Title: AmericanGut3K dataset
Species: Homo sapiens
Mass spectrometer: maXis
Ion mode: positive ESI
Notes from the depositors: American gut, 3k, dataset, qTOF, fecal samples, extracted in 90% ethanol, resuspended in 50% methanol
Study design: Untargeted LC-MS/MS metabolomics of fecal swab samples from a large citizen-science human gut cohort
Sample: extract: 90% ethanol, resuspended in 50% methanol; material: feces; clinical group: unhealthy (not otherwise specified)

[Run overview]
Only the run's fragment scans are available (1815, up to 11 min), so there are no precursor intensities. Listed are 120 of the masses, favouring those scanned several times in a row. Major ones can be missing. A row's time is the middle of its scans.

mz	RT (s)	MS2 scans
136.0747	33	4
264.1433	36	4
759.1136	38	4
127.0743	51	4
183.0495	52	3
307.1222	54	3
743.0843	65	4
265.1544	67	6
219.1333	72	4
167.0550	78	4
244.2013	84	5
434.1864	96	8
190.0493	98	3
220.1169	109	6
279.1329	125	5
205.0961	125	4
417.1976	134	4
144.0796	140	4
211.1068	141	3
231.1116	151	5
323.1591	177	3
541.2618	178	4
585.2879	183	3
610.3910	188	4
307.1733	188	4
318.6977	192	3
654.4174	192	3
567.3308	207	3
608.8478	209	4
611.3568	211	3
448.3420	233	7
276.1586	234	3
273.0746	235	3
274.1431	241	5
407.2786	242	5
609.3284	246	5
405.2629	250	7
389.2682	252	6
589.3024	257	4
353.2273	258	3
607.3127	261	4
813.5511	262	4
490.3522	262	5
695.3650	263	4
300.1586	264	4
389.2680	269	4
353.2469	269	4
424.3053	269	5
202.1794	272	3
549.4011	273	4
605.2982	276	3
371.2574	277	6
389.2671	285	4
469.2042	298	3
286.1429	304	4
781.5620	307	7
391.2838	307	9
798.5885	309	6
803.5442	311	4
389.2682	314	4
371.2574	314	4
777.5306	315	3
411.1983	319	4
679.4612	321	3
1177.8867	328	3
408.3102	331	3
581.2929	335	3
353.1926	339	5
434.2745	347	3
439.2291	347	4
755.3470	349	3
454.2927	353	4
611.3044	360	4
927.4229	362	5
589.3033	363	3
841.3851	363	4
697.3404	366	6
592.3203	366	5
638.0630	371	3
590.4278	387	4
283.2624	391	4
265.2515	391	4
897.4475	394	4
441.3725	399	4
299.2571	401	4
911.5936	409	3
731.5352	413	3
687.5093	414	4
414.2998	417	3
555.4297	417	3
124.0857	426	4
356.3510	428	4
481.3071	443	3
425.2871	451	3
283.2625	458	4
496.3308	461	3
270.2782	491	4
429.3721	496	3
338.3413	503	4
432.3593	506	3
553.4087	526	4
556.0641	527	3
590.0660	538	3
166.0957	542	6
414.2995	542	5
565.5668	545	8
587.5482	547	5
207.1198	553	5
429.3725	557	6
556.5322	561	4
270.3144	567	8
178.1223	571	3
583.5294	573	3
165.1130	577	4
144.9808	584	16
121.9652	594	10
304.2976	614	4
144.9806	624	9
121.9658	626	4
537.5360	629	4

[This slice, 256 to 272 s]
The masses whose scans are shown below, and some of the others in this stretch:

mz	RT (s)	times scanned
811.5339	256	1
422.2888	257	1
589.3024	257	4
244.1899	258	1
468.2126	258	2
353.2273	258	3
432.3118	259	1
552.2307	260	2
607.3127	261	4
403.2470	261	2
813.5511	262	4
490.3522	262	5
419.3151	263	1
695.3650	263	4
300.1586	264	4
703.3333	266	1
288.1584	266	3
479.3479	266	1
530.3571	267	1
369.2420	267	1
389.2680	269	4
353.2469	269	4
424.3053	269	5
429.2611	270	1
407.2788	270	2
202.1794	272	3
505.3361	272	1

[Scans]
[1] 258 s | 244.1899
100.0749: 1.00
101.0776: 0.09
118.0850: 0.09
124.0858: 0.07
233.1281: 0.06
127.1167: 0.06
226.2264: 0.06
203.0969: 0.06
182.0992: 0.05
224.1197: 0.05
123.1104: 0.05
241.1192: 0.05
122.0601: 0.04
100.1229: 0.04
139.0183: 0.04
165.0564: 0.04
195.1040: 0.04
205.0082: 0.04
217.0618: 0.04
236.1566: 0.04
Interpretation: Likely formula C13H25NO3 ([M+H]+, ion C13H26NO3+). (p = 0.92).
Peaks:
- 100.0749 C5H10NO+
- 118.0850 C5H12NO2+
- 122.0601 C7H8NO+
Structure candidates for C13H25NO3 [M+H]+, most likely first:
- 5-(octanoylamino)pentanoic acid, CCCCCCCC(=O)NCCCCC(=O)O (in silico) 0.18
- not listed 0.82

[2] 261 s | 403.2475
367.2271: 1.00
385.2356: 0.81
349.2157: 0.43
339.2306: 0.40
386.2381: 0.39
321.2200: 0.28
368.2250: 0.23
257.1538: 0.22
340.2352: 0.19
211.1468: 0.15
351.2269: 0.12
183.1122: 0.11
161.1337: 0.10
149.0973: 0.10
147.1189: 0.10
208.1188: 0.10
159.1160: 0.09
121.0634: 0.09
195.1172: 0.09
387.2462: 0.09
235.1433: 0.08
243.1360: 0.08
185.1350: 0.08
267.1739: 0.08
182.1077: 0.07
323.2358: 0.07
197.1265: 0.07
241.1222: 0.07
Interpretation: C24H34O5, [M+H]+: Dehydrocholic acid or an isomer (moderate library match). CC(CCC(=O)O)C1CCC2C3C(=O)CC4CC(=O)CCC4(C)C3CC(=O)C12C. (Lipids and lipid-like molecules / Steroids and steroid derivatives).
Peaks:
- 159.1160 C12H15+
- 195.1172 C15H15+
- 211.1468 C16H19+
- 241.1222 C16H17O2+
- 243.1360 C16H19O2+
- 257.1538 C17H21O2+
- 321.2200 C23H29O+
- 339.2306 C23H31O2+ (loss of CH2O2 + H2O)
- 349.2157 C24H29O2+ (loss of 3 H2O)
- 367.2271 C24H31O3+ (loss of 2 H2O)
- 385.2356 C24H33O4+ (loss of H2O)

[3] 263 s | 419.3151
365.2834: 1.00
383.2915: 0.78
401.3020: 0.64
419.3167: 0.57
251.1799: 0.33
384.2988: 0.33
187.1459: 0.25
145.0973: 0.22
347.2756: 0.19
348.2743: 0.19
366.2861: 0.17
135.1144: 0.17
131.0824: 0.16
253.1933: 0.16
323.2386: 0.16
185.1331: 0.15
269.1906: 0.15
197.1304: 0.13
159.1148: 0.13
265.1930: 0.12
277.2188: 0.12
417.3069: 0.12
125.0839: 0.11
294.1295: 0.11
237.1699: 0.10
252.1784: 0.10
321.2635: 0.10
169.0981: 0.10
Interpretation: Composition C26H43O4+; not identified further. (p = 0.90).
Peaks:
- 135.1144 C10H15+
- 159.1148 C12H15+
- 185.1331 C14H17+
- 187.1459 C14H19+
- 197.1304 C15H17+
- 323.2386 C23H31O+
- 365.2834 C26H37O+ (loss of 3 H2O)
- 383.2915 C26H39O2+ (loss of 2 H2O)
- 401.3020 C26H41O3+ (loss of H2O)
- 419.3167 C26H43O4+ precursor

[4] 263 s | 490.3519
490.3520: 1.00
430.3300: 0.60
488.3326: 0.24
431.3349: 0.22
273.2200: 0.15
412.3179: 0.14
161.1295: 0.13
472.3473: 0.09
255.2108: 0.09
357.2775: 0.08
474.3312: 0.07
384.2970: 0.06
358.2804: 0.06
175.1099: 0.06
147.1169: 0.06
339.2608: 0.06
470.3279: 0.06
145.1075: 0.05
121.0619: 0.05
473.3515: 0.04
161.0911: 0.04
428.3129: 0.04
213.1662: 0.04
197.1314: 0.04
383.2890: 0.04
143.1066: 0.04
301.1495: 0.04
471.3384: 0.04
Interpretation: Likely formula C29H47NO5 ([M+H]+, ion C29H48NO5+). (p = 0.90). Likely class: Steroids and steroid derivatives.
Peaks:
- 143.1066 C8H15O2+
- 147.1169 C11H15+
- 175.1099 C12H15O+
- 197.1314 C15H17+
- 255.2108 C19H27+
- 273.2200 C19H29O+
- 357.2775 C24H37O2+
- 383.2890 C26H39O2+
- 412.3179 C27H42NO2+ (loss of C2H6O3)
- 428.3129 C27H42NO3+ (loss of C2H6O2)
- 430.3300 C27H44NO3+ (loss of C2H4O2)
- 490.3520 C29H48NO5+ precursor

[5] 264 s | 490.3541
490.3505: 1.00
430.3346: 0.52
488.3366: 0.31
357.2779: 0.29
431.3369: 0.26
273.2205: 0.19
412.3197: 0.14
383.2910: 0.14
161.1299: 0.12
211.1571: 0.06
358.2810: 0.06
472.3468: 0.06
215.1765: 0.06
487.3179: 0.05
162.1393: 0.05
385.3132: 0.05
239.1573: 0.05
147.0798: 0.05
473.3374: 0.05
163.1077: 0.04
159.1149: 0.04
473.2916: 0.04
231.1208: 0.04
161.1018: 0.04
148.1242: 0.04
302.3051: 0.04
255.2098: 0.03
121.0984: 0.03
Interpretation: Best ion formula, uncertain: C29H48NO5+. A better scan would help confirm this. (p = 0.89).
Peaks:
- 147.0798 C10H11O+
- 159.1149 C12H15+
- 161.1299 C12H17+
- 215.1765 C16H23+
- 231.1208 C11H19O5+
- 255.2098 C19H27+
- 273.2205 C19H29O+
- 302.3051 C18H40NO2+
- 357.2779 C24H37O2+
- 383.2910 C26H39O2+
- 412.3197 C27H42NO2+ (loss of C2H6O3)
- 490.3505 C29H48NO5+ precursor

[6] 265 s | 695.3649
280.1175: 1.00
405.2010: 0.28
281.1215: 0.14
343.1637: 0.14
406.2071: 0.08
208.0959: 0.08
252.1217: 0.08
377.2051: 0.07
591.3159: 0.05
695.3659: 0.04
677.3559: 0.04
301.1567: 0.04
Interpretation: Tentative formulas, best first: C42H51N2O7+, score 0.11; C37H51N4O9+, score 0.09. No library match.

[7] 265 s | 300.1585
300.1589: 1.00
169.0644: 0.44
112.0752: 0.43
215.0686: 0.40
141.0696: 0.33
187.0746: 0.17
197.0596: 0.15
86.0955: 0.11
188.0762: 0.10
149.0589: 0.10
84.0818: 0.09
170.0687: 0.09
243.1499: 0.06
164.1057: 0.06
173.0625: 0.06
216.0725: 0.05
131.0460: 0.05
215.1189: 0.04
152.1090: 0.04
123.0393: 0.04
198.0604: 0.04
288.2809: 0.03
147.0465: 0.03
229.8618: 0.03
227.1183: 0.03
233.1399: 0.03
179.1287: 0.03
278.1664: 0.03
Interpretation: Tentatively O=C(C=CC=CC=Cc1ccc(O)c(O)c1)N1CCCCC1 (C18H21NO3, [M+H]+). (p = 0.64).
Peaks:
- 84.0818 C5H10N+
- 86.0955 C5H12N+
- 112.0752 C6H10NO+
- 141.0696 C11H9+
- 149.0589 C9H9O2+
- 164.1057 C10H14NO+
- 169.0644 C12H9O+
- 187.0746 C12H11O2+
- 197.0596 C13H9O2+
- 215.0686 C13H11O3+ (loss of C5H11N)
- 300.1589 C18H22NO3+ precursor
Structure candidates for C18H21NO3 [M+H]+, most likely first:
- O=C(C=CC=CC=Cc1ccc(O)c(O)c1)N1CCCCC1 0.64
- not listed 0.36

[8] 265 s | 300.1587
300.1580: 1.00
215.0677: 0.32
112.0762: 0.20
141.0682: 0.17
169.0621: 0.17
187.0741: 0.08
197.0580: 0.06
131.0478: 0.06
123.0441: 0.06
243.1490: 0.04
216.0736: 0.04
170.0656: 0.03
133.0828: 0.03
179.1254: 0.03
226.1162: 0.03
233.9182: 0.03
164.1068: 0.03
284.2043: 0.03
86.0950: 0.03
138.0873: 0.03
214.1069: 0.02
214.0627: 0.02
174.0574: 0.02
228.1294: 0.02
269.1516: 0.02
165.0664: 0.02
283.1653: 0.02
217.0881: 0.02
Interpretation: Likely formula C18H21NO3 ([M+H]+, ion C18H22NO3+). (p = 0.78).
Peaks:
- 86.0950 C5H12N+
- 112.0762 C6H10NO+
- 123.0441 C7H7O2+
- 131.0478 C9H7O+
- 141.0682 C11H9+
- 164.1068 C10H14NO+
- 169.0621 C12H9O+
- 187.0741 C12H11O2+
- 197.0580 C13H9O2+
- 215.0677 C13H11O3+ (loss of C5H11N)
- 300.1580 C18H22NO3+ precursor
Structure candidates for C18H21NO3 [M+H]+, most likely first:
- O=C(C=CC=CC=Cc1ccc(O)c(O)c1)N1CCCCC1 0.15
- O=c1oc2c(CN3CCCCC3)c(O)ccc2c2c1CCC2 0.04
- O=C(c1coc2ccc(O)c(CN3CCCCC3)c12)C1CC1 0.04
- not listed 0.77

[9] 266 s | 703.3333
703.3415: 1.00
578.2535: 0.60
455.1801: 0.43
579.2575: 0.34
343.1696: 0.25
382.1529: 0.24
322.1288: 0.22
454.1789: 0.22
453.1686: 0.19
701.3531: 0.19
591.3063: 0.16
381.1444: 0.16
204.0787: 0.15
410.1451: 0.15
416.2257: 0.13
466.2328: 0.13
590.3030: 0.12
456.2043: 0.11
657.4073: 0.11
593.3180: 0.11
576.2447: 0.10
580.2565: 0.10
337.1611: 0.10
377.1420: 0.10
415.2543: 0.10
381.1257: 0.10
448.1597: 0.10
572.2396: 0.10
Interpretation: No formula scored well. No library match.

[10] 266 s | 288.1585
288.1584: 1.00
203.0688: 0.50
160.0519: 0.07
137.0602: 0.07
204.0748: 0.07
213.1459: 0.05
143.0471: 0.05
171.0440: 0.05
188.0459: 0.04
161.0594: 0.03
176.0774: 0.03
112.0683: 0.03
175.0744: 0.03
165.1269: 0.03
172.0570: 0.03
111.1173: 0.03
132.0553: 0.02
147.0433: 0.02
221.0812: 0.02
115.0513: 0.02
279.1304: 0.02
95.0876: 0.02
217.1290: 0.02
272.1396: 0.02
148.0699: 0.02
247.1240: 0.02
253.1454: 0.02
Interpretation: Composition C17H22NO3+; not identified further. (p = 1.00). Likely class: Phenols.
Peaks:
- 111.1173 C8H15+
- 137.0602 C8H9O2+
- 143.0471 C10H7O+
- 147.0433 C9H7O2+
- 161.0594 C10H9O2+
- 165.1269 C11H17O+
- 171.0440 C11H7O2+
- 175.0744 C11H11O2+
- 203.0688 C12H11O3+ (loss of C5H11N)
- 288.1584 C17H22NO3+ precursor

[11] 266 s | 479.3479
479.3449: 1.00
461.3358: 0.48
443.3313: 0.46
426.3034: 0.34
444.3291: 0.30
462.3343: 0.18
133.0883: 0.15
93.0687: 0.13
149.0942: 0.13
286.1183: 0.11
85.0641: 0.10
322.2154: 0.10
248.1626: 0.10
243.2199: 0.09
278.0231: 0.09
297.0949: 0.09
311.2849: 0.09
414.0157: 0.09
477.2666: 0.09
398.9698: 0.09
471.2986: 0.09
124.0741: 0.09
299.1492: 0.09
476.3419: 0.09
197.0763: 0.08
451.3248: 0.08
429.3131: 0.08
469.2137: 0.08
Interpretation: Best ion formula, uncertain: C27H47N2O5+. (p = 0.53).
Peaks:
- 85.0641 C5H9O+
- 93.0687 C7H9+
- 124.0741 C7H10NO+
- 149.0942 C10H13O+
- 248.1626 C15H22NO2+
- 429.3131 C26H41N2O3+
- 461.3358 C27H45N2O4+ (loss of H2O)
- 479.3449 C27H47N2O5+ precursor

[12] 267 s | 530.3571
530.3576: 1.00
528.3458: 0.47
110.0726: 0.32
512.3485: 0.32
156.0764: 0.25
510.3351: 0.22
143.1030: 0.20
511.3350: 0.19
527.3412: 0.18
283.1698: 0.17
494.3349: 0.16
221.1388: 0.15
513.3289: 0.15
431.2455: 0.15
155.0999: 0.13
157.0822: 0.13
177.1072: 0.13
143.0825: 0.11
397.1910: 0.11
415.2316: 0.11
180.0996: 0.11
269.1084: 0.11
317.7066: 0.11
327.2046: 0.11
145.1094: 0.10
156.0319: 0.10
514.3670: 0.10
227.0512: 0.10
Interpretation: Best ion formula, uncertain: C30H48N3O5+. (p = 0.55).
Peaks:
- 143.0825 C6H11N2O2+
- 156.0764 C6H10N3O2+
- 180.0996 C10H14NO2+
- 269.1084 C19H13N2+
- 283.1698 C19H23O2+
- 327.2046 C20H27N2O2+
- 494.3349 C30H44N3O3+ (loss of 2 H2O)
- 512.3485 C30H46N3O4+ (loss of H2O)
- 513.3289 C30H45N2O5+ (loss of NH3)
- 530.3576 C30H48N3O5+ precursor

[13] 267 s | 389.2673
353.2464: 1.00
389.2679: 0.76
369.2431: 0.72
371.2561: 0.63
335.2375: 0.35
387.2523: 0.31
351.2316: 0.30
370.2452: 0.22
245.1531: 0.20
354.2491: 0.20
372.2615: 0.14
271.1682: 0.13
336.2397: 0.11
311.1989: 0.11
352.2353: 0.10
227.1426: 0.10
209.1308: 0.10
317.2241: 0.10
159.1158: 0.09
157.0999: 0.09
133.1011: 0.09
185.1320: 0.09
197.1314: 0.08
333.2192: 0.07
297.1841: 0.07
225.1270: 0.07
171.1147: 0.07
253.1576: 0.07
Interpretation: Composition C24H37O4+; not identified further. (p = 1.00). Likely class: Steroids and steroid derivatives.
Peaks:
- 133.1011 C10H13+
- 157.0999 C12H13+
- 159.1158 C12H15+
- 171.1147 C13H15+
- 185.1320 C14H17+
- 197.1314 C15H17+
- 209.1308 C16H17+
- 227.1426 C16H19O+
- 245.1531 C16H21O2+
- 271.1682 C18H23O2+
- 311.1989 C21H27O2+
- 317.2241 C24H29+
- 335.2375 C24H31O+ (loss of 3 H2O)
- 353.2464 C24H33O2+ (loss of 2 H2O)
- 371.2561 C24H35O3+ (loss of H2O)
- 389.2679 C24H37O4+ precursor

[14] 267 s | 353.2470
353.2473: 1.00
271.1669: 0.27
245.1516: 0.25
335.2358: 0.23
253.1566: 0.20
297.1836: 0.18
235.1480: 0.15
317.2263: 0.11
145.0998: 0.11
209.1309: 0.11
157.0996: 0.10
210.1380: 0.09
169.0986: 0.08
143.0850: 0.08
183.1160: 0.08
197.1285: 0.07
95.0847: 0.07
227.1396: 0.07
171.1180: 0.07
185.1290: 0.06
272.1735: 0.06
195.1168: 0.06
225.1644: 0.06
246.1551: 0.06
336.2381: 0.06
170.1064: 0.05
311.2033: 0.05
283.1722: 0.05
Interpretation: Composition C24H33O2+; not identified further. (p = 1.00). Likely class: Steroids and steroid derivatives. Possibly formed in the source.
Peaks:
- 95.0847 C7H11+
- 143.0850 C11H11+
- 145.0998 C11H13+
- 157.0996 C12H13+
- 169.0986 C13H13+
- 183.1160 C14H15+
- 195.1168 C15H15+
- 209.1309 C16H17+
- 225.1644 C17H21+
- 227.1396 C16H19O+
- 235.1480 C18H19+
- 245.1516 C16H21O2+
- 253.1566 C18H21O+
- 271.1669 C18H23O2+ (loss of C6H10)
- 297.1836 C20H25O2+ (loss of C4H8)
- 317.2263 C24H29+ (loss of 2 H2O)
- 335.2358 C24H31O+ (loss of H2O)
- 353.2473 C24H33O2+ precursor

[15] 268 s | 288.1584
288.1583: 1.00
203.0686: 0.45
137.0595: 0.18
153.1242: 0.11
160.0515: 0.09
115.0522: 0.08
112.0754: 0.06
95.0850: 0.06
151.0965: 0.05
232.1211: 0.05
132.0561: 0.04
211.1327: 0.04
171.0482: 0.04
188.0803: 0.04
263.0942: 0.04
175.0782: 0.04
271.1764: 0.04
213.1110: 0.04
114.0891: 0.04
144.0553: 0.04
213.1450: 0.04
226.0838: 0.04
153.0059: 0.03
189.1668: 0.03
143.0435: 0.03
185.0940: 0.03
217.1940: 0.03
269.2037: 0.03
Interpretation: Likely formula C17H21NO3 ([M+H]+, ion C17H22NO3+). (p = 0.97).
Peaks:
- 95.0850 C7H11+
- 112.0754 C6H10NO+
- 114.0891 C6H12NO+
- 115.0522 C9H7+
- 137.0595 C8H9O2+
- 185.0940 C13H13O+
- 203.0686 C12H11O3+ (loss of C5H11N)
- 211.1327 C12H19O3+ (loss of C5H3N)
- 226.0838 C14H12NO2+
- 288.1583 C17H22NO3+ precursor
Structure candidates for C17H21NO3 [M+H]+, most likely first:
- Feruperin, COc1cc(C=CC=CC(=O)N2CCCCC2)ccc1O 0.20
- COC1=CC(C=CC=CC(=O)N2CCCCC2)=CCC1=O (in silico) 0.03
- not listed 0.77

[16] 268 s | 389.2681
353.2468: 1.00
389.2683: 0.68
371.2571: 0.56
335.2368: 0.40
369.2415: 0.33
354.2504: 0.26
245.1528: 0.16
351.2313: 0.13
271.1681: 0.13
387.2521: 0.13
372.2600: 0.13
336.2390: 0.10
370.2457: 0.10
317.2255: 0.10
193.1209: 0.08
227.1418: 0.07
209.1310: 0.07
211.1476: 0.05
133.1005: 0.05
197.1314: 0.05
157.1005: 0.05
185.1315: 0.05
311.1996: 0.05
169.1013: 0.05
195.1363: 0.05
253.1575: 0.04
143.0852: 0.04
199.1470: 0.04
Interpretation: Composition C24H37O4+; not identified further. (p = 1.00). Likely class: Steroids and steroid derivatives.
Peaks:
- 133.1005 C10H13+
- 143.0852 C11H11+
- 157.1005 C12H13+
- 169.1013 C13H13+
- 185.1315 C14H17+
- 193.1209 C12H17O2+
- 195.1363 C12H19O2+
- 197.1314 C15H17+
- 199.1470 C15H19+
- 209.1310 C16H17+
- 211.1476 C16H19+
- 227.1418 C16H19O+
- 245.1528 C16H21O2+
- 271.1681 C18H23O2+
- 311.1996 C21H27O2+
- 317.2255 C24H29+
- 335.2368 C24H31O+ (loss of 3 H2O)
- 353.2468 C24H33O2+ (loss of 2 H2O)
- 371.2571 C24H35O3+ (loss of H2O)
- 389.2683 C24H37O4+ precursor

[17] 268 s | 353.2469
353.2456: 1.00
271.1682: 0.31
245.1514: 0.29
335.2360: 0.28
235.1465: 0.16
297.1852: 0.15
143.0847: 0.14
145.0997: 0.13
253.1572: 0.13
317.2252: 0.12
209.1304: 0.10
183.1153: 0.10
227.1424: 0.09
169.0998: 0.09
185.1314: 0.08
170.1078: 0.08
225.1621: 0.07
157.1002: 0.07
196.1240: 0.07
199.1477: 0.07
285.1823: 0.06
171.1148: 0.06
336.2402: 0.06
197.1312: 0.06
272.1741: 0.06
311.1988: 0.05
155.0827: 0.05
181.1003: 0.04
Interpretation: Composition C24H33O2+; not identified further. (p = 1.00). Likely class: Steroids and steroid derivatives. Possibly formed in the source.
Peaks:
- 143.0847 C11H11+
- 145.0997 C11H13+
- 157.1002 C12H13+
- 169.0998 C13H13+
- 171.1148 C13H15+
- 181.1003 C14H13+
- 183.1153 C14H15+
- 185.1314 C14H17+
- 197.1312 C15H17+
- 199.1477 C15H19+
- 209.1304 C16H17+
- 225.1621 C17H21+
- 227.1424 C16H19O+
- 235.1465 C18H19+
- 245.1514 C16H21O2+
- 253.1572 C18H21O+
- 271.1682 C18H23O2+ (loss of C6H10)
- 285.1823 C19H25O2+ (loss of C5H8)
- 297.1852 C20H25O2+ (loss of C4H8)
- 311.1988 C21H27O2+ (loss of C3H6)
- 317.2252 C24H29+ (loss of 2 H2O)
- 335.2360 C24H31O+ (loss of H2O)
- 353.2456 C24H33O2+ precursor

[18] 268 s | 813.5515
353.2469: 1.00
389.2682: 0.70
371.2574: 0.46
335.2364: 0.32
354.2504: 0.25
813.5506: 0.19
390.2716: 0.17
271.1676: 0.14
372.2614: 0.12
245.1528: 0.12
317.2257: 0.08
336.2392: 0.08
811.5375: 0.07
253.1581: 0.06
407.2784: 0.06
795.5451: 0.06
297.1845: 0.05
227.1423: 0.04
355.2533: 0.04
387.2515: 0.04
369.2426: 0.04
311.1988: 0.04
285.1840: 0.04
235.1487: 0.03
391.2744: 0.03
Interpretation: Composition C48H77O10+; not identified further. (p = 1.00). Likely class: Steroids and steroid derivatives.
Peaks:
- 227.1423 C16H19O+
- 245.1528 C16H21O2+
- 253.1581 C18H21O+
- 271.1676 C18H23O2+
- 297.1845 C20H25O2+
- 317.2257 C24H29+
- 335.2364 C24H31O+
- 353.2469 C24H33O2+
- 371.2574 C24H35O3+
- 389.2682 C24H37O4+
- 407.2784 C24H39O5+
- 813.5506 C48H77O10+ precursor

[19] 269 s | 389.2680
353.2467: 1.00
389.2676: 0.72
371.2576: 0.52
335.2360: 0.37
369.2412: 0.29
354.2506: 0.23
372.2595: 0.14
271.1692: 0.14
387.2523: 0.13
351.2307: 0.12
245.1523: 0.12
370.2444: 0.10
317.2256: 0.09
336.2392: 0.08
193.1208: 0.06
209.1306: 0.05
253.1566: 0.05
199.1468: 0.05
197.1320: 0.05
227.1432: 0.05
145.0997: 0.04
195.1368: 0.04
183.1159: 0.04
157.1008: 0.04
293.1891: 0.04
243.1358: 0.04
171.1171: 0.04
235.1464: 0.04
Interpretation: Composition C24H37O4+; not identified further. (p = 1.00). Likely class: Steroids and steroid derivatives.
Peaks:
- 145.0997 C11H13+
- 183.1159 C14H15+
- 193.1208 C12H17O2+
- 195.1368 C12H19O2+
- 197.1320 C15H17+
- 199.1468 C15H19+
- 209.1306 C16H17+
- 227.1432 C16H19O+
- 245.1523 C16H21O2+
- 271.1692 C18H23O2+
- 317.2256 C24H29+
- 335.2360 C24H31O+ (loss of 3 H2O)
- 353.2467 C24H33O2+ (loss of 2 H2O)
- 371.2576 C24H35O3+ (loss of H2O)
- 389.2676 C24H37O4+ precursor

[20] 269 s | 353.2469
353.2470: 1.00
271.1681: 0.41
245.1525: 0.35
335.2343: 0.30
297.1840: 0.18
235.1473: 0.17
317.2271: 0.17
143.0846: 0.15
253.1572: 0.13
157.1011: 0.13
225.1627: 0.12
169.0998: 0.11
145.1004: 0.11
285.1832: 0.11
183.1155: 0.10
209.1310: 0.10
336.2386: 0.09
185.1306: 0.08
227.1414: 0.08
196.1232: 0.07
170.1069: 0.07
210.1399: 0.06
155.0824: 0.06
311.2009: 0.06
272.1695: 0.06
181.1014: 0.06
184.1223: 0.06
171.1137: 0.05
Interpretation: Composition C24H33O2+; not identified further. (p = 1.00). Likely class: Steroids and steroid derivatives. Possibly formed in the source.
Peaks:
- 143.0846 C11H11+
- 145.1004 C11H13+
- 157.1011 C12H13+
- 169.0998 C13H13+
- 181.1014 C14H13+
- 183.1155 C14H15+
- 185.1306 C14H17+
- 209.1310 C16H17+
- 225.1627 C17H21+
- 227.1414 C16H19O+
- 235.1473 C18H19+
- 245.1525 C16H21O2+
- 253.1572 C18H21O+
- 271.1681 C18H23O2+ (loss of C6H10)
- 285.1832 C19H25O2+ (loss of C5H8)
- 297.1840 C20H25O2+ (loss of C4H8)
- 311.2009 C21H27O2+ (loss of C3H6)
- 317.2271 C24H29+ (loss of 2 H2O)
- 335.2343 C24H31O+ (loss of H2O)
- 353.2470 C24H33O2+ precursor

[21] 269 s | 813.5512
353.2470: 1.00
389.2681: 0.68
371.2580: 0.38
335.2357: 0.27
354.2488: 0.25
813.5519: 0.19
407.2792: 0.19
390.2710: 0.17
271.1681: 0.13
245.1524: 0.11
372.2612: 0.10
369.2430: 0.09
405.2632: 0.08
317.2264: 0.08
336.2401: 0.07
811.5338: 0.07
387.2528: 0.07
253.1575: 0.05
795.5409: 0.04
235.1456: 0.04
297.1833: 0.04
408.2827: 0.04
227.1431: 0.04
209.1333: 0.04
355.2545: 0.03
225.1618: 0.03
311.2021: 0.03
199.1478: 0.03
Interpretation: Composition C48H77O10+; not identified further. (p = 1.00). Likely class: Steroids and steroid derivatives.
Peaks:
- 235.1456 C18H19+
- 245.1524 C16H21O2+
- 253.1575 C18H21O+
- 271.1681 C18H23O2+
- 317.2264 C24H29+
- 335.2357 C24H31O+
- 353.2470 C24H33O2+
- 371.2580 C24H35O3+
- 387.2528 C24H35O4+
- 389.2681 C24H37O4+
- 405.2632 C24H37O5+
- 407.2792 C24H39O5+
- 795.5409 C48H75O9+ (loss of H2O)
- 813.5519 C48H77O10+ precursor

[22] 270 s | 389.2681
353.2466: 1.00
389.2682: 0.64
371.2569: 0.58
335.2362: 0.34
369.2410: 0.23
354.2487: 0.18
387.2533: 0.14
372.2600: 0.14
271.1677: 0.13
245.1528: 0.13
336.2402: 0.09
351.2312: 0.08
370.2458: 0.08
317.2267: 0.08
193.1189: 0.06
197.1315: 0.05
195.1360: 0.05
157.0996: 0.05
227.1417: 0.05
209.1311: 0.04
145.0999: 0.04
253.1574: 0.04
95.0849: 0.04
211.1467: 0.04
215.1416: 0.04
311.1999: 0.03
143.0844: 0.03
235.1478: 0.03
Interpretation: Composition C24H37O4+; not identified further. (p = 1.00). Likely class: Steroids and steroid derivatives.
Peaks:
- 145.0999 C11H13+
- 157.0996 C12H13+
- 195.1360 C12H19O2+
- 197.1315 C15H17+
- 209.1311 C16H17+
- 227.1417 C16H19O+
- 245.1528 C16H21O2+
- 271.1677 C18H23O2+
- 317.2267 C24H29+
- 335.2362 C24H31O+ (loss of 3 H2O)
- 353.2466 C24H33O2+ (loss of 2 H2O)
- 371.2569 C24H35O3+ (loss of H2O)
- 389.2682 C24H37O4+ precursor

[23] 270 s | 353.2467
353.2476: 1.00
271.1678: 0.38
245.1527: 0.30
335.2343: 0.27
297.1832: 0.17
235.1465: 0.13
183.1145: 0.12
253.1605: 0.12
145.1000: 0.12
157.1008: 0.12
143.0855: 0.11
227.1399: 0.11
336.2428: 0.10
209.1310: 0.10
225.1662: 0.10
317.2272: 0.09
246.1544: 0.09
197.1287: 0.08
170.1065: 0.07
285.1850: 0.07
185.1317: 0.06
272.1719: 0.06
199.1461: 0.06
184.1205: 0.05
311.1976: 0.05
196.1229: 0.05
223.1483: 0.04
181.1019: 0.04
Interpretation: Composition C24H33O2+; not identified further. (p = 1.00). Likely class: Steroids and steroid derivatives. Possibly formed in the source.
Peaks:
- 143.0855 C11H11+
- 145.1000 C11H13+
- 157.1008 C12H13+
- 181.1019 C14H13+
- 183.1145 C14H15+
- 185.1317 C14H17+
- 199.1461 C15H19+
- 209.1310 C16H17+
- 223.1483 C17H19+
- 227.1399 C16H19O+
- 235.1465 C18H19+
- 245.1527 C16H21O2+
- 271.1678 C18H23O2+ (loss of C6H10)
- 285.1850 C19H25O2+ (loss of C5H8)
- 297.1832 C20H25O2+ (loss of C4H8)
- 311.1976 C21H27O2+ (loss of C3H6)
- 317.2272 C24H29+ (loss of 2 H2O)
- 335.2343 C24H31O+ (loss of H2O)
- 353.2476 C24H33O2+ precursor

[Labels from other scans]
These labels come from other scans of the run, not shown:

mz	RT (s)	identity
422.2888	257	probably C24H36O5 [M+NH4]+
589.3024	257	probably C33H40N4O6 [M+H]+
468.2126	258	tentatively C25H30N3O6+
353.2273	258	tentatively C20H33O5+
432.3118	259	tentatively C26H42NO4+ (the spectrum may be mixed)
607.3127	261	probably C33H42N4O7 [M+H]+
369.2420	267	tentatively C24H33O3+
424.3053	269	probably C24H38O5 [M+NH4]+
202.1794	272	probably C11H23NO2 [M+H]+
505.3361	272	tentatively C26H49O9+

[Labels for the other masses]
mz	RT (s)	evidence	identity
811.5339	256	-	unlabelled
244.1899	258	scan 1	probably C13H25NO3 [M+H]+
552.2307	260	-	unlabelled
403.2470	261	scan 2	tentatively Dehydrocholic acid or an isomer, C24H34O5 [M+H]+
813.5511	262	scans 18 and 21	C48H77O10+
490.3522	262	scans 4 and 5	probably C29H47NO5 [M+H]+
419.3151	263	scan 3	C26H43O4+
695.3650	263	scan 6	unlabelled
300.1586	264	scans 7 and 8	tentatively O=C(C=CC=CC=Cc1ccc(O)c(O)c1)N1CCCCC1, C18H21NO3 [M+H]+
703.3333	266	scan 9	unlabelled
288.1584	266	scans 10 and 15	probably C17H21NO3 [M+H]+
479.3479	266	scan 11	tentatively C27H47N2O5+
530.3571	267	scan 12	tentatively C30H48N3O5+
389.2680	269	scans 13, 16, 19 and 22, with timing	probably [M+H-H2O]+ of the molecule that gives 424.3053 (C24H38O5)
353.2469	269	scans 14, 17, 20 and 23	C24H33O2+
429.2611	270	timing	probably [M+Na]+ of the molecule that gives 424.3053 (C24H38O5)
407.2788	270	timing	probably [M+H]+ of the molecule that gives 424.3053 (C24H38O5)

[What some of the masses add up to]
- At 269 s, 4 masses probably come from one molecule, C24H38O5: 424.3053 [M+NH4]+, 407.2788 [M+H]+, 429.2611 [M+Na]+ and 389.2680 [M+H-H2O]+.